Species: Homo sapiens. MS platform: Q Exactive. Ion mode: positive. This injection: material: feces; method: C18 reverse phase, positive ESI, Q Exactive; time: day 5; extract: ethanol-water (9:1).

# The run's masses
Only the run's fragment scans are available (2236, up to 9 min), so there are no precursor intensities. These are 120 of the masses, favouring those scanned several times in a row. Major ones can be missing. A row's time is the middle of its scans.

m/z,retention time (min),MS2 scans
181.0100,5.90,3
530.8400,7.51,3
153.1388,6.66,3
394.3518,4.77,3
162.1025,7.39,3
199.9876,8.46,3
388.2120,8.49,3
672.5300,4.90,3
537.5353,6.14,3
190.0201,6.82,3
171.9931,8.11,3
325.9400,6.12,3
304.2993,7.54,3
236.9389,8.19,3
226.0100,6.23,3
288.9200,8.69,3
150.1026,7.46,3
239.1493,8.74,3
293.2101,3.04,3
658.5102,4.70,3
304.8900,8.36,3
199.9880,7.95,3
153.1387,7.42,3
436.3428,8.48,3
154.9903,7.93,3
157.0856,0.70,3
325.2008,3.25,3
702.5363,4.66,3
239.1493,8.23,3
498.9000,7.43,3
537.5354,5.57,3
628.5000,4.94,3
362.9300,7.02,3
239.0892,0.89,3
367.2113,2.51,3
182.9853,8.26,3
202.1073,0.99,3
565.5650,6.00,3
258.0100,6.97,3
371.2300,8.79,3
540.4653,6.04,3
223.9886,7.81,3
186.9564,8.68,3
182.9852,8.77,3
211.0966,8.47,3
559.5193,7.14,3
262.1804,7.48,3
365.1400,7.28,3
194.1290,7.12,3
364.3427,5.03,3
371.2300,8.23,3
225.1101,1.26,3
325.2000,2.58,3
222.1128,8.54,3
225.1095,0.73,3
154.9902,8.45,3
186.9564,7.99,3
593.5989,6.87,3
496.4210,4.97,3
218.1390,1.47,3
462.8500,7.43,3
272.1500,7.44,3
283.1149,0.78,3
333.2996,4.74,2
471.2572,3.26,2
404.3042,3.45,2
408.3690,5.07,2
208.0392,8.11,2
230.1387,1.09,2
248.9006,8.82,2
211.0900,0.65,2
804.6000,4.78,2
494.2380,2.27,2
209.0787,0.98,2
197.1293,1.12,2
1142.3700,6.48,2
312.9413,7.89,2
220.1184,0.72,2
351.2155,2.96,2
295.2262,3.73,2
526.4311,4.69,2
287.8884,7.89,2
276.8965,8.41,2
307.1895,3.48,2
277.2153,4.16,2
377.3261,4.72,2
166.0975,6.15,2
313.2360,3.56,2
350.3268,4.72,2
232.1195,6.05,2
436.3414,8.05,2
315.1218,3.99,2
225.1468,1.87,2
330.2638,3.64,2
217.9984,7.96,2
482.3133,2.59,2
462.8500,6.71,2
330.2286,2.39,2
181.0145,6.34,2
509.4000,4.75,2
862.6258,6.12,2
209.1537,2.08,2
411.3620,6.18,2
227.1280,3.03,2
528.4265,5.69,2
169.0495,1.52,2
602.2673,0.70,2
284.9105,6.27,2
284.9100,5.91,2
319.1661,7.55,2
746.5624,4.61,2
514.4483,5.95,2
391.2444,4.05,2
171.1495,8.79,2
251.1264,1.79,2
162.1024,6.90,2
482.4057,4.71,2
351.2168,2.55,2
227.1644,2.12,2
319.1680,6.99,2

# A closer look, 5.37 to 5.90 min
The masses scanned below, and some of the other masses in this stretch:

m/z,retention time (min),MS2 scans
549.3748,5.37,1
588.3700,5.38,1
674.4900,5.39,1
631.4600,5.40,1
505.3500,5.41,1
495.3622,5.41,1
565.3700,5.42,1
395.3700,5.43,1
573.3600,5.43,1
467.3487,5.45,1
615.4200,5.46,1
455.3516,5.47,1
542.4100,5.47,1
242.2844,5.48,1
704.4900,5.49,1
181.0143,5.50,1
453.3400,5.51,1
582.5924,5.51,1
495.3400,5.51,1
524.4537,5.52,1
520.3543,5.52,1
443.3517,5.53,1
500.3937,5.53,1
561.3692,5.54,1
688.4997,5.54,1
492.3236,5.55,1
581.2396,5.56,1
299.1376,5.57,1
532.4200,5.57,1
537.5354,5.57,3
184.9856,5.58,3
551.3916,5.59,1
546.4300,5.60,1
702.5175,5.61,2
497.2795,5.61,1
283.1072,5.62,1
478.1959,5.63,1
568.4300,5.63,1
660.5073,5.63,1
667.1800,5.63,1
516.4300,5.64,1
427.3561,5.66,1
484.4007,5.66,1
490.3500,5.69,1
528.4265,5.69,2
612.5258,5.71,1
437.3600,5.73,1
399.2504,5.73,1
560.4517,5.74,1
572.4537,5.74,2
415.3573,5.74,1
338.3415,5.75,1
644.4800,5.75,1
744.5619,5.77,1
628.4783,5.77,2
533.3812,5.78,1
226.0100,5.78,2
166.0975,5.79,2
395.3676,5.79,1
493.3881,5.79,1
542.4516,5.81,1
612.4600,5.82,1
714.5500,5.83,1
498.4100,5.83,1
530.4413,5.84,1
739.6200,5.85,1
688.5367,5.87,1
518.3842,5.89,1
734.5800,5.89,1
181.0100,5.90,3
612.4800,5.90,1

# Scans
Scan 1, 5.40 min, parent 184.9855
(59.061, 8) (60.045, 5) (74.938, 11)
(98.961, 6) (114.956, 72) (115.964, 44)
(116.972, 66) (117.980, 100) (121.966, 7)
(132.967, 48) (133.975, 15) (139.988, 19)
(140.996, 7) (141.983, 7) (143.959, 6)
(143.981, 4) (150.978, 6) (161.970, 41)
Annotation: Likely inorganic or metal-containing ion.

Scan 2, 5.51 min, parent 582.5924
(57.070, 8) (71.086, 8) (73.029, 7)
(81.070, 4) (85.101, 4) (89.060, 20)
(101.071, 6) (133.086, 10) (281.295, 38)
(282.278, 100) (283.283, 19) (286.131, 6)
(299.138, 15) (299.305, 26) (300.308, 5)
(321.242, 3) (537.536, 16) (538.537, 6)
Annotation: Best ion formula, uncertain: C36H76N3O2+.
Possible structures for C36H72N2O2 [M+NH4]+ (probability):
N-[2-(hexadecanoylamino)ethyl]octadecanamide, CCCCCCCCCCCCCCCCCC(=O)NCCNC(=O)CCCCCCCCCCCCCCC: 16%
not listed: 84%
Peak assignments:
57.070: C4H9+
71.086: C5H11+
73.029: C3H5O2+
85.101: C6H13+
101.071: C4H9N2O+
281.295: C18H37N2+
282.278: C18H36NO+
299.305: C18H39N2O+
537.536: C34H69N2O2+ loss of C2H7N

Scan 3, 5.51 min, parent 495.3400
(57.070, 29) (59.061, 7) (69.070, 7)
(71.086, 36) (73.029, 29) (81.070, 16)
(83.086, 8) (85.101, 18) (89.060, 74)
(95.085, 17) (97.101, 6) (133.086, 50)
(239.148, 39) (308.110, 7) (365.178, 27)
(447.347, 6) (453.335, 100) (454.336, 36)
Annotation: C30H48NaO4+; most likely C30H48O4 as [M+Na]+. No structure assigned.
Possible structures for C30H48O4 [M+Na]+ (probability):
CC(=O)Oc1cccc(CC=C(C)CCCC(C)CCCC(C)CCCC(C)C)c1OC(C)=O: 8%
CC(=O)Oc1ccc(CC=C(C)CCCC(C)CCCC(C)CCCC(C)C)cc1OC(C)=O: 6%
CC(=O)Oc1ccc(OC(C)=O)c(CC=C(C)CCCC(C)CCCC(C)CCCC(C)C)c1: 5%
not listed: 81%
Peak assignments:
57.070: C4H9+
69.070: C5H9+
71.086: C5H11+
73.029: C3H5O2+
81.070: C6H9+
83.086: C6H11+
85.101: C6H13+
95.085: C7H11+
97.101: C7H13+
453.335: C28H46NaO3+ loss of C2H2O

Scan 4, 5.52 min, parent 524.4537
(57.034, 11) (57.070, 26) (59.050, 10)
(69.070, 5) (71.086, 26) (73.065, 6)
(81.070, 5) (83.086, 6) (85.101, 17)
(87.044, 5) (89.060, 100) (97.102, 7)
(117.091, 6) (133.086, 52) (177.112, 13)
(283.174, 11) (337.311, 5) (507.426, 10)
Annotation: Tentatively CCCCCCCCCCCCCCCCOCCOCCOCCOCCOCCOCCO or a related isomer (C28H58O7, [M+NH4]+). Class: Organooxygen compounds.
Peak assignments:
57.034: C3H5O+
57.070: C4H9+
59.050: C3H7O+
69.070: C5H9+
71.086: C5H11+
73.065: C4H9O+
81.070: C6H9+
83.086: C6H11+
85.101: C6H13+
87.044: C4H7O2+
97.102: C7H13+
117.091: C6H13O2+
283.174: C12H27O7+
507.426: C28H59O7+ loss of NH3

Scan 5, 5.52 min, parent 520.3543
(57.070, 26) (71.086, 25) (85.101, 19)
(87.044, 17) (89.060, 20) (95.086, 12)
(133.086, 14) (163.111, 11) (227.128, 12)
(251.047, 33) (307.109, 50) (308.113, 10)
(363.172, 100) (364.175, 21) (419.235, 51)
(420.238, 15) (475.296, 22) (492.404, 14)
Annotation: Tentatively bis(2,4-ditert-butylphenyl) ethyl phosphate, CCOP(=O)(Oc1ccc(C(C)(C)C)cc1C(C)(C)C)Oc1ccc(C(C)(C)C)cc1C(C)(C)C (C30H47O4P, [M+NH4]+).
Possible structures for C30H47O4P [M+NH4]+ (probability):
bis(2,4-ditert-butylphenyl) ethyl phosphate, CCOP(=O)(Oc1ccc(C(C)(C)C)cc1C(C)(C)C)Oc1ccc(C(C)(C)C)cc1C(C)(C)C: 60%
not listed: 40%
Peak assignments:
57.070: C4H9+
71.086: C5H11+
85.101: C6H13+
95.086: C7H11+
163.111: C11H15O+
251.047: C12H12O4P+
307.109: C16H20O4P+
363.172: C20H28O4P+
419.235: C24H36O4P+
475.296: C28H44O4P+ loss of C2H7N

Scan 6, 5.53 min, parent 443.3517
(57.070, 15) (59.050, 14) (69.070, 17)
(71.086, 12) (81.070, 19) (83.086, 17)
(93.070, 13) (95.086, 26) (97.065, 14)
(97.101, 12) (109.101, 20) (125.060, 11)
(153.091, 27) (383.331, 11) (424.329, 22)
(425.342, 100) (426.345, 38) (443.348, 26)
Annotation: C29H47O3+; most likely C29H46O3 as [M+H]+. No structure assigned.
Possible structures for C29H46O3 [M+H]+ (probability):
7-Oxocholesteryl acetate, CC(=O)OC1CCC2(C)C(=CC(=O)C3C2CCC2(C)C(C(C)CCCC(C)C)CCC32)C1: 24%
CC(=O)C1(O)CCC2(C)C(=CC(=O)C3C2CCC2(C)C(C(C)CCCC(C)C)CCC32)C1: 4%
not listed: 72%
Peak assignments:
57.070: C4H9+
59.050: C3H7O+
69.070: C5H9+
71.086: C5H11+
81.070: C6H9+
83.086: C6H11+
93.070: C7H9+
95.086: C7H11+
97.065: C6H9O+
97.101: C7H13+
109.101: C8H13+
125.060: C7H9O2+
153.091: C9H13O2+
383.331: C27H43O+ loss of C2H4O2
425.342: C29H45O2+ loss of H2O
443.348: C29H47O3+ (precursor)

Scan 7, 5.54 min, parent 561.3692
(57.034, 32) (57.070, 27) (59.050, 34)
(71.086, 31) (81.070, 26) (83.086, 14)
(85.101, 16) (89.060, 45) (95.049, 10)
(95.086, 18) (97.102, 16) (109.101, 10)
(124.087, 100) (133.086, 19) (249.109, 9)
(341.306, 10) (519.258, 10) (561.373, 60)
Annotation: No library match. Formula: undetermined. By mass alone: 109.101 C8H13+, 97.102 C7H13+, 95.086 C7H11+, 89.060 C4H9O2+, 85.101 C6H13+, 83.086 C6H11+, 81.070 C6H9+, 71.086 C5H11+, 59.050 C3H7O+, 57.070 C4H9+, 57.034 C3H5O+.

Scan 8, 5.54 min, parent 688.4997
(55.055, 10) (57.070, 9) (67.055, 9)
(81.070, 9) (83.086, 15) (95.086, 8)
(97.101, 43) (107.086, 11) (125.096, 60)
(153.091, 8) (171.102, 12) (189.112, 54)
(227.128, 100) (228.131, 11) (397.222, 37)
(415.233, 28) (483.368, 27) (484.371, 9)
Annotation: Best ion formula, uncertain: C37H70NO10+.
Peak assignments:
55.055: C4H7+
57.070: C4H9+
67.055: C5H7+
81.070: C6H9+
83.086: C6H11+
95.086: C7H11+
97.101: C7H13+
107.086: C8H11+
125.096: C8H13O+
153.091: C9H13O2+
171.102: C9H15O3+
189.112: C9H17O4+
227.128: C12H19O4+
415.233: C21H35O8+
483.368: C28H51O6+

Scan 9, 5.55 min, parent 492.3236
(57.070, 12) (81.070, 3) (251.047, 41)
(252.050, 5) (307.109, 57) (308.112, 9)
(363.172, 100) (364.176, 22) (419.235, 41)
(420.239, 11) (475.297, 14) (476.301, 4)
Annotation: Tentatively bis(2,4-ditert-butylphenyl) hydrogen phosphate, CC(C)(C)c1ccc(OP(=O)(O)Oc2ccc(C(C)(C)C)cc2C(C)(C)C)c(C(C)(C)C)c1 (C28H43O4P, [M+NH4]+). Class: Organic phosphoric acids and derivatives.
Possible structures for C28H43O4P [M+NH4]+ (probability):
bis(2,4-ditert-butylphenyl) hydrogen phosphate, CC(C)(C)c1ccc(OP(=O)(O)Oc2ccc(C(C)(C)C)cc2C(C)(C)C)c(C(C)(C)C)c1: 64%
bis(2,6-ditert-butylphenyl) hydrogen phosphate, CC(C)(C)c1cccc(C(C)(C)C)c1OP(=O)(O)Oc1c(C(C)(C)C)cccc1C(C)(C)C: 4%
bis(3,5-ditert-butylphenyl) hydrogen phosphate, CC(C)(C)c1cc(OP(=O)(O)Oc2cc(C(C)(C)C)cc(C(C)(C)C)c2)cc(C(C)(C)C)c1: 3%
not listed: 29%
Peak assignments:
57.070: C4H9+
251.047: C12H12O4P+
307.109: C16H20O4P+
363.172: C20H28O4P+
419.235: C24H36O4P+ loss of C4H11N
475.297: C28H44O4P+ loss of NH3

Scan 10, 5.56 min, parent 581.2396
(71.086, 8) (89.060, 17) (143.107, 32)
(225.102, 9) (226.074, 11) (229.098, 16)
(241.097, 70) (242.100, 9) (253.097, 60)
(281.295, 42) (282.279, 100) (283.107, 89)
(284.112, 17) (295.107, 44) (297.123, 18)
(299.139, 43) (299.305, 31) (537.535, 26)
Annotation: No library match. Formula: undetermined. By mass alone: 89.060 C4H9O2+, 71.086 C5H11+.

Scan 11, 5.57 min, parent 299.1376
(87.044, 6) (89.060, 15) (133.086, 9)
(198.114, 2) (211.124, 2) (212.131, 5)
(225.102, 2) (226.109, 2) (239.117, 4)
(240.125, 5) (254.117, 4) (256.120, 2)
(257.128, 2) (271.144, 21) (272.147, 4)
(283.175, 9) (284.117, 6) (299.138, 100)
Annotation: C17H19N2O3+; most likely C17H18N2O3 as [M+H]+. No structure assigned.
Peak assignments:
87.044: C4H7O2+
211.124: C14H15N2+ loss of C3H4O3
212.131: C14H16N2+•
225.102: C14H13N2O+ loss of C3H6O2
239.117: C15H15N2O+ loss of C2H4O2
240.125: C15H16N2O+•
254.117: C16H16NO2+ loss of CH3NO
257.128: C15H17N2O2+ loss of C2H2O
271.144: C16H19N2O2+ loss of CO
284.117: C16H16N2O3+•
299.138: C17H19N2O3+ (precursor)

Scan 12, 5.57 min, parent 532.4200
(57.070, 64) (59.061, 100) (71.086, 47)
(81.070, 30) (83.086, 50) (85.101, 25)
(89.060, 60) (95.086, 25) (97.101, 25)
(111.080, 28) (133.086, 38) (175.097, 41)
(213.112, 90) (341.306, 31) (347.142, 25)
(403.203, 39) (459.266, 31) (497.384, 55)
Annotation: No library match. Formula: undetermined. Neutral losses: H2O + NH3 to 497.384. By mass alone: 97.101 C7H13+, 95.086 C7H11+, 89.060 C4H9O2+, 85.101 C6H13+, 83.086 C6H11+, 81.070 C6H9+, 71.086 C5H11+, 59.061 C2H7N2+, 57.070 C4H9+.

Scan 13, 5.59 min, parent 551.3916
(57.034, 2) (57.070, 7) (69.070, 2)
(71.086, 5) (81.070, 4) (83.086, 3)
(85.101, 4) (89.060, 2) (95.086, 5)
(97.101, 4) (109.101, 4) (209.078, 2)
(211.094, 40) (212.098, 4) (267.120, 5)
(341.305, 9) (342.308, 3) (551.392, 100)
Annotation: Appears at about the same time as scan 4, and the two masses fit one molecule, C28H58O7, as [M+NH4]+ there and [M+2Na-H]+ here. From this scan alone: Best ion formula, uncertain: C30H56NaO7+.
Peak assignments:
57.034: C3H5O+
57.070: C4H9+
69.070: C5H9+
71.086: C5H11+
81.070: C6H9+
83.086: C6H11+
85.101: C6H13+
95.086: C7H11+
97.101: C7H13+
109.101: C8H13+
209.078: C9H14NaO4+
211.094: C9H16NaO4+
267.120: C12H20NaO5+
341.305: C21H41O3+
551.392: C30H56NaO7+ (precursor)

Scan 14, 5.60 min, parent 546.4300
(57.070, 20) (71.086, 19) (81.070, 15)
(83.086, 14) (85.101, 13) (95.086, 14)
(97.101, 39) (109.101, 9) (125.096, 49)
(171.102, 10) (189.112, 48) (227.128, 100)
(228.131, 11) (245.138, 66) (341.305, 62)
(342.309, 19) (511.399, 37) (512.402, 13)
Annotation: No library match. Formula: undetermined. By mass alone: 109.101 C8H13+, 97.101 C7H13+, 95.086 C7H11+, 85.101 C6H13+, 83.086 C6H11+, 81.070 C6H9+, 71.086 C5H11+, 57.070 C4H9+.

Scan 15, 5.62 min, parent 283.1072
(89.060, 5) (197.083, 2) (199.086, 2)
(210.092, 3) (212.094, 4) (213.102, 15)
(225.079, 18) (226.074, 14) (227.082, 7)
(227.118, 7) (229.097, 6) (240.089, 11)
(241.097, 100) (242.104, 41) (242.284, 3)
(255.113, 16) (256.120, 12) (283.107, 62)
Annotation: Best ion formula, uncertain: C16H15N2O3+. This scan alone may not settle the call.
Peak assignments:
213.102: C13H13N2O+ loss of C3H2O2
225.079: C14H11NO2+•
226.074: C13H10N2O2+•
227.082: C13H11N2O2+ loss of C3H4O
227.118: C14H15N2O+ loss of C2O2
229.097: C13H13N2O2+ loss of C3H2O
240.089: C14H12N2O2+•
241.097: C14H13N2O2+ loss of C2H2O
255.113: C15H15N2O2+ loss of CO
283.107: C16H15N2O3+ (precursor)

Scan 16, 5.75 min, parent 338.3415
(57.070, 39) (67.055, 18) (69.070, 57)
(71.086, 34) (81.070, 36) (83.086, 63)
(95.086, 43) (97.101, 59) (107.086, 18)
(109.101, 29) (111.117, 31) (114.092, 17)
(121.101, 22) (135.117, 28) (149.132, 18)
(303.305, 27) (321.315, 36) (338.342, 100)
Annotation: C22H44NO+; most likely C22H43NO as [M+H]+. No structure assigned. Class: Fatty Acyls.
Peak assignments:
57.070: C4H9+
67.055: C5H7+
69.070: C5H9+
71.086: C5H11+
81.070: C6H9+
83.086: C6H11+
95.086: C7H11+
97.101: C7H13+
107.086: C8H11+
109.101: C8H13+
111.117: C8H15+
114.092: C6H12NO+
121.101: C9H13+
135.117: C10H15+
149.132: C11H17+
303.305: C22H39+ loss of H2O + NH3
321.315: C22H41O+ loss of NH3
338.342: C22H44NO+ (precursor)

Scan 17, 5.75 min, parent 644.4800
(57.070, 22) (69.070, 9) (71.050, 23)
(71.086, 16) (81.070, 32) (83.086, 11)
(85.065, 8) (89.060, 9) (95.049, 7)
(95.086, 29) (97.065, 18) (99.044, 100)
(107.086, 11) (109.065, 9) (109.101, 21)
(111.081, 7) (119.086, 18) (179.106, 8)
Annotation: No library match. Candidate ion formulas, none certain: C39H67NO4P+, score 0.13. By mass alone: 119.086 C9H11+, 109.101 C8H13+, 107.086 C8H11+, 95.086 C7H11+, 89.060 C4H9O2+, 83.086 C6H11+, 81.070 C6H9+, 71.086 C5H11+, 71.050 C4H7O+, 69.070 C5H9+, 57.070 C4H9+.

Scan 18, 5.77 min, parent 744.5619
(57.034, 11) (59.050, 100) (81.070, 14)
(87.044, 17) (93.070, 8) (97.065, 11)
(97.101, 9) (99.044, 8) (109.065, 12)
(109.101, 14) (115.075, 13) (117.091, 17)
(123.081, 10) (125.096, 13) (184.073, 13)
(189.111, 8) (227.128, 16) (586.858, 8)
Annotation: Best ion formula, uncertain: C41H78NO10+.
Peak assignments:
57.034: C3H5O+
59.050: C3H7O+
81.070: C6H9+
87.044: C4H7O2+
93.070: C7H9+
97.065: C6H9O+
97.101: C7H13+
99.044: C5H7O2+
109.065: C7H9O+
109.101: C8H13+
115.075: C6H11O2+
117.091: C6H13O2+
123.081: C8H11O+
125.096: C8H13O+
227.128: C12H19O4+

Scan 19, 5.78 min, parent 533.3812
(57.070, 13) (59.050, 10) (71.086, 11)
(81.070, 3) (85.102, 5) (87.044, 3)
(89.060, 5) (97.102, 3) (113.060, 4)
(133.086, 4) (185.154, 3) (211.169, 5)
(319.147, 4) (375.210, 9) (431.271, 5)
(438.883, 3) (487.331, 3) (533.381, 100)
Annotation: C30H54NaO6+; most likely C30H54O6 as [M+Na]+. No structure assigned. This ion alone may not settle the call.
Peak assignments:
57.070: C4H9+
59.050: C3H7O+
71.086: C5H11+
81.070: C6H9+
85.102: C6H13+
87.044: C4H7O2+
97.102: C7H13+
113.060: C6H9O2+
185.154: C11H21O2+
211.169: C13H23O2+
533.381: C30H54NaO6+ (precursor)

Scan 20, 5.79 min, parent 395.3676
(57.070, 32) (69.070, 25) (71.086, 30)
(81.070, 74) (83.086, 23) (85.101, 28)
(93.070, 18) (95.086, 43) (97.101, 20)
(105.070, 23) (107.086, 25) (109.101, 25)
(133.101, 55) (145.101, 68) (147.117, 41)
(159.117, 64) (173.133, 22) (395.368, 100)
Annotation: C29H47+; most likely C29H50O2 as [M+H-2H2O]+. No structure assigned. Class: Steroids and steroid derivatives.
Peak assignments:
57.070: C4H9+
69.070: C5H9+
71.086: C5H11+
81.070: C6H9+
83.086: C6H11+
85.101: C6H13+
93.070: C7H9+
95.086: C7H11+
97.101: C7H13+
105.070: C8H9+
107.086: C8H11+
109.101: C8H13+
133.101: C10H13+
145.101: C11H13+
147.117: C11H15+
159.117: C12H15+
173.133: C13H17+
395.368: C29H47+ (precursor)

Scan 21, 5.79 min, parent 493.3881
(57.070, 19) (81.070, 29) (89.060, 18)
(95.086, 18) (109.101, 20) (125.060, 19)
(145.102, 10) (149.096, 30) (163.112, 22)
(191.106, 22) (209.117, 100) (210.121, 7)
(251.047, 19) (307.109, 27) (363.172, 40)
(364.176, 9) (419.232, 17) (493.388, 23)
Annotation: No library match. Formula: undetermined. By mass alone: 145.102 C11H13+, 109.101 C8H13+, 95.086 C7H11+, 89.060 C4H9O2+, 81.070 C6H9+, 57.070 C4H9+.

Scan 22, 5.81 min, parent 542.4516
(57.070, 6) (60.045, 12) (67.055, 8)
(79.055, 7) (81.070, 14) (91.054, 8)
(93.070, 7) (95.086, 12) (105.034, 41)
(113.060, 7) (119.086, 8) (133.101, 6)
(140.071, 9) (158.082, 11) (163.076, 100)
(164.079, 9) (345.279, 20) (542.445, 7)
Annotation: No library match. Formula: undetermined. By mass alone: 133.101 C10H13+, 119.086 C9H11+, 95.086 C7H11+, 93.070 C7H9+, 91.054 C7H7+, 81.070 C6H9+, 79.055 C6H7+, 67.055 C5H7+, 60.045 C2H6NO+, 57.070 C4H9+.

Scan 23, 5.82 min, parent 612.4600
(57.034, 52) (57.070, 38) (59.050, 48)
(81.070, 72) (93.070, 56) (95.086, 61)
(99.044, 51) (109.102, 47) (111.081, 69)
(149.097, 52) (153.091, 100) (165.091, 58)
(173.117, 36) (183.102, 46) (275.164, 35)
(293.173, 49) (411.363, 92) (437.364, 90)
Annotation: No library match. Candidate ion formulas, none certain: C38H62NO5+, score 0.27. By mass alone: 149.097 C10H13O+, 109.102 C8H13+, 95.086 C7H11+, 93.070 C7H9+, 81.070 C6H9+, 59.050 C3H7O+, 57.070 C4H9+, 57.034 C3H5O+.

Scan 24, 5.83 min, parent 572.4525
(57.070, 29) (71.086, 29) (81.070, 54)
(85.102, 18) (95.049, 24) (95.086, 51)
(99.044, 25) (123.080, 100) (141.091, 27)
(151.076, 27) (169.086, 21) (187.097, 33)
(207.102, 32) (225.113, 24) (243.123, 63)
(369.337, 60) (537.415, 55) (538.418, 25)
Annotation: Best ion formula, uncertain: C32H62NO7+. This scan alone may not settle the call.
Peak assignments:
57.070: C4H9+
71.086: C5H11+
81.070: C6H9+
85.102: C6H13+
95.049: C6H7O+
95.086: C7H11+
99.044: C5H7O2+
123.080: C8H11O+
141.091: C8H13O2+
151.076: C9H11O2+
169.086: C9H13O3+
187.097: C9H15O4+
207.102: C12H15O3+
225.113: C12H17O4+
243.123: C12H19O5+
369.337: C23H45O3+
537.415: C32H57O6+ loss of H2O + NH3

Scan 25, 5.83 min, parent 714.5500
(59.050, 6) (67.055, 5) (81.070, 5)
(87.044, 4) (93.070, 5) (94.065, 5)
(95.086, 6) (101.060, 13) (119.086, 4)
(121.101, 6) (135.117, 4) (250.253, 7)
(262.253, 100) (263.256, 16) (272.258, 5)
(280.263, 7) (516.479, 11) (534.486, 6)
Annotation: Tentatively the lipid HexCer 34:2;O3 (C40H75NO9, [M+H]+).
Peak assignments:
59.050: C3H7O+
67.055: C5H7+
81.070: C6H9+
87.044: C4H7O2+
93.070: C7H9+
94.065: C6H8N+
95.086: C7H11+
101.060: C5H9O2+
119.086: C9H11+
121.101: C9H13+
135.117: C10H15+
250.253: C17H32N+
262.253: C18H32N+
272.258: C16H34NO2+
280.263: C18H34NO+
516.479: C34H62NO2+
534.486: C34H64NO3+

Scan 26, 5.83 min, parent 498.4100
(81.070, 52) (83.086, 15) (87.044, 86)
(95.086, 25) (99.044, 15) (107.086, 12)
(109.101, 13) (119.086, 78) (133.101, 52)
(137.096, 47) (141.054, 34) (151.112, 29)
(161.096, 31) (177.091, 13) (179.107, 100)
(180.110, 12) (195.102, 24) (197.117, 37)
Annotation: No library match. Formula: undetermined. By mass alone: 133.101 C10H13+, 119.086 C9H11+, 109.101 C8H13+, 107.086 C8H11+, 95.086 C7H11+, 87.044 C4H7O2+, 83.086 C6H11+, 81.070 C6H9+.

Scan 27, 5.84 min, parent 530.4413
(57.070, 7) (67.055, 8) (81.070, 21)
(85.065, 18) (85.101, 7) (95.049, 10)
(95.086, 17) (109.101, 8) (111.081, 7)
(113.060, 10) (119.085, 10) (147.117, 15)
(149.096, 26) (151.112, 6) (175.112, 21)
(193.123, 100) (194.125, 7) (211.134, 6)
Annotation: C30H60NO6+; most likely C30H56O6 as [M+NH4]+. No structure assigned.
Peak assignments:
57.070: C4H9+
67.055: C5H7+
81.070: C6H9+
85.065: C5H9O+
85.101: C6H13+
95.049: C6H7O+
95.086: C7H11+
109.101: C8H13+
111.081: C7H11O+
113.060: C6H9O2+
119.085: C9H11+
147.117: C11H15+
149.096: C10H13O+
151.112: C10H15O+
175.112: C12H15O+
193.123: C12H17O2+
211.134: C12H19O3+

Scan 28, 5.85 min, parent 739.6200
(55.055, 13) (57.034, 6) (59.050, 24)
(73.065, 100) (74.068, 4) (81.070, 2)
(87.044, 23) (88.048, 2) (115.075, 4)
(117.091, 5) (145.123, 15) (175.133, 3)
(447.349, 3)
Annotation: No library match. Candidate ion formulas, none certain: C43H83N2O7+, score 0.26. By mass alone: 87.044 C4H7O2+, 59.050 C3H7O+, 57.034 C3H5O+, 55.055 C4H7+.

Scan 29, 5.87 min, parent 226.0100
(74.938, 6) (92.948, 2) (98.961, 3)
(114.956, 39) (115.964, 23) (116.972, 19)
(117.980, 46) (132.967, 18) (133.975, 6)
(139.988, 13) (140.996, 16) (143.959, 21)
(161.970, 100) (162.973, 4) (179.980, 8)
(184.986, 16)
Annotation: Likely inorganic or metal-containing ion.

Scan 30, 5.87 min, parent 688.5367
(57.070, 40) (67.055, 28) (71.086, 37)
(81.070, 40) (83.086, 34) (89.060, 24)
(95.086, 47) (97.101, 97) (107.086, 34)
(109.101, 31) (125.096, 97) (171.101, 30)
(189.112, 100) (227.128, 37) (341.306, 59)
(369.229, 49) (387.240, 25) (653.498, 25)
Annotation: Best ion formula, uncertain: C38H74NO9+.
Peak assignments:
57.070: C4H9+
67.055: C5H7+
71.086: C5H11+
81.070: C6H9+
83.086: C6H11+
95.086: C7H11+
97.101: C7H13+
107.086: C8H11+
109.101: C8H13+
125.096: C8H13O+
171.101: C9H15O3+
189.112: C9H17O4+
227.128: C12H19O4+
341.306: C21H41O3+
369.229: C20H33O6+
387.240: C20H35O7+
653.498: C38H69O8+ loss of H2O + NH3

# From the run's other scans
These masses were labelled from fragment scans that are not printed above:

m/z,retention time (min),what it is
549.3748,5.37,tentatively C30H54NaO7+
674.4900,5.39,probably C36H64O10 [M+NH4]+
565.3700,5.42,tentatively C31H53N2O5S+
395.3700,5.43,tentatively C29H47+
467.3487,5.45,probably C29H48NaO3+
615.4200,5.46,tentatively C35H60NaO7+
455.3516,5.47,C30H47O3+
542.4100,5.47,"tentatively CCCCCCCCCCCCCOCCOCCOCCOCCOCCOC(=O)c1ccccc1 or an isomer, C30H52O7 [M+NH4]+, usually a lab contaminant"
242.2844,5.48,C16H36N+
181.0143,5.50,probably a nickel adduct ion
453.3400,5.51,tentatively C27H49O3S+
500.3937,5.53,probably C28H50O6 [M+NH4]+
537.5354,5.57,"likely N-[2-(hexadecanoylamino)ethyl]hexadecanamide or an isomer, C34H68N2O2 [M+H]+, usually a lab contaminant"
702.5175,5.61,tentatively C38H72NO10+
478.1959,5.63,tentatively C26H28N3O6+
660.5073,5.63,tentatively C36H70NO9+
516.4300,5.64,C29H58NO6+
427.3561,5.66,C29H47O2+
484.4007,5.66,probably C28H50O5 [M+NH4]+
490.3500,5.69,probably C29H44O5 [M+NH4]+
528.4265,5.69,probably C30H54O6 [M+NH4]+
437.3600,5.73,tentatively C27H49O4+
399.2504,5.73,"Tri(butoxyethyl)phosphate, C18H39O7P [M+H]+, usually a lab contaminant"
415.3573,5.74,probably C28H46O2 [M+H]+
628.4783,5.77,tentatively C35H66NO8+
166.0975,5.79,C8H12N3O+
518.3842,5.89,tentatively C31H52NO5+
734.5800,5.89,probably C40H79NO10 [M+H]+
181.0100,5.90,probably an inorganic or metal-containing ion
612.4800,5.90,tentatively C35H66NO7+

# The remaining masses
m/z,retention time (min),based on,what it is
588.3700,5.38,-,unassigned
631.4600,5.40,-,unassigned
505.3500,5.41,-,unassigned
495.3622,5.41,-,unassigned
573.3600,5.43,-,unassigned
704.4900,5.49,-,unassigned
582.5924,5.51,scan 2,tentatively C36H76N3O2+
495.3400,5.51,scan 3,probably C30H48O4 [M+Na]+
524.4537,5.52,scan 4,"tentatively CCCCCCCCCCCCCCCCOCCOCCOCCOCCOCCOCCO or an isomer, C28H58O7 [M+NH4]+, usually a lab contaminant"
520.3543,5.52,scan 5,"tentatively bis(2,4-ditert-butylphenyl) ethyl phosphate, C30H47O4P [M+NH4]+, usually a lab contaminant"
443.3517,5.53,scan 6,probably C29H46O3 [M+H]+
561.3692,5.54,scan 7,unassigned
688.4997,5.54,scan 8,tentatively C37H70NO10+
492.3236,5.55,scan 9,"tentatively bis(2,4-ditert-butylphenyl) hydrogen phosphate, C28H43O4P [M+NH4]+, usually a lab contaminant"
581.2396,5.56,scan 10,unassigned
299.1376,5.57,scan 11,probably C17H18N2O3 [M+H]+
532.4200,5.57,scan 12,unassigned
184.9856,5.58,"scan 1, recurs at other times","probably an inorganic or metal-containing ion (perhaps background, or a peak's tail)"
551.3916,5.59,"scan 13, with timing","tentatively C30H56NaO7+, though it may just be [M+2Na-H]+ of the molecule that gives 524.4537 (tentatively CCCCCCCCCCCCCCCCOCCOCCOCCOCCOCCOCCO or an isomer), usually a lab contaminant"
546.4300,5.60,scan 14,unassigned
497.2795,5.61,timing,"probably [M+Na]+ of the molecule that gives 492.3236 (C28H43O4P), usually a lab contaminant"
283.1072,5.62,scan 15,tentatively C16H15N2O3+
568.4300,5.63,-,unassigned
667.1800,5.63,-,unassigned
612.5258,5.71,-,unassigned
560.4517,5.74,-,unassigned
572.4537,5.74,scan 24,tentatively C32H62NO7+
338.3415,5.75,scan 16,probably C22H43NO [M+H]+
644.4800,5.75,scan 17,unassigned
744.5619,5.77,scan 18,tentatively C41H78NO10+
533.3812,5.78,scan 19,probably C30H54O6 [M+Na]+
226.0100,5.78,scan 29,probably an inorganic or metal-containing ion
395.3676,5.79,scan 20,probably C29H50O2 [M+H-2H2O]+
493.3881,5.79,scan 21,unassigned
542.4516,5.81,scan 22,unassigned
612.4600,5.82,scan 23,unassigned
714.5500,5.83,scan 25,"tentatively HexCer 34:2;O3, C40H75NO9 [M+H]+"
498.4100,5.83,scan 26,unassigned
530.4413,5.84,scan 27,probably C30H56O6 [M+NH4]+
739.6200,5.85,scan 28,unassigned
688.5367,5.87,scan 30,tentatively C38H74NO9+

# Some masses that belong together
- At 5.55 min, 2 masses probably come from one molecule, tentatively bis(2,4-ditert-butylphenyl) hydrogen phosphate (C28H43O4P), usually a lab contaminant: 492.3236 [M+NH4]+ and 497.2795 [M+Na]+.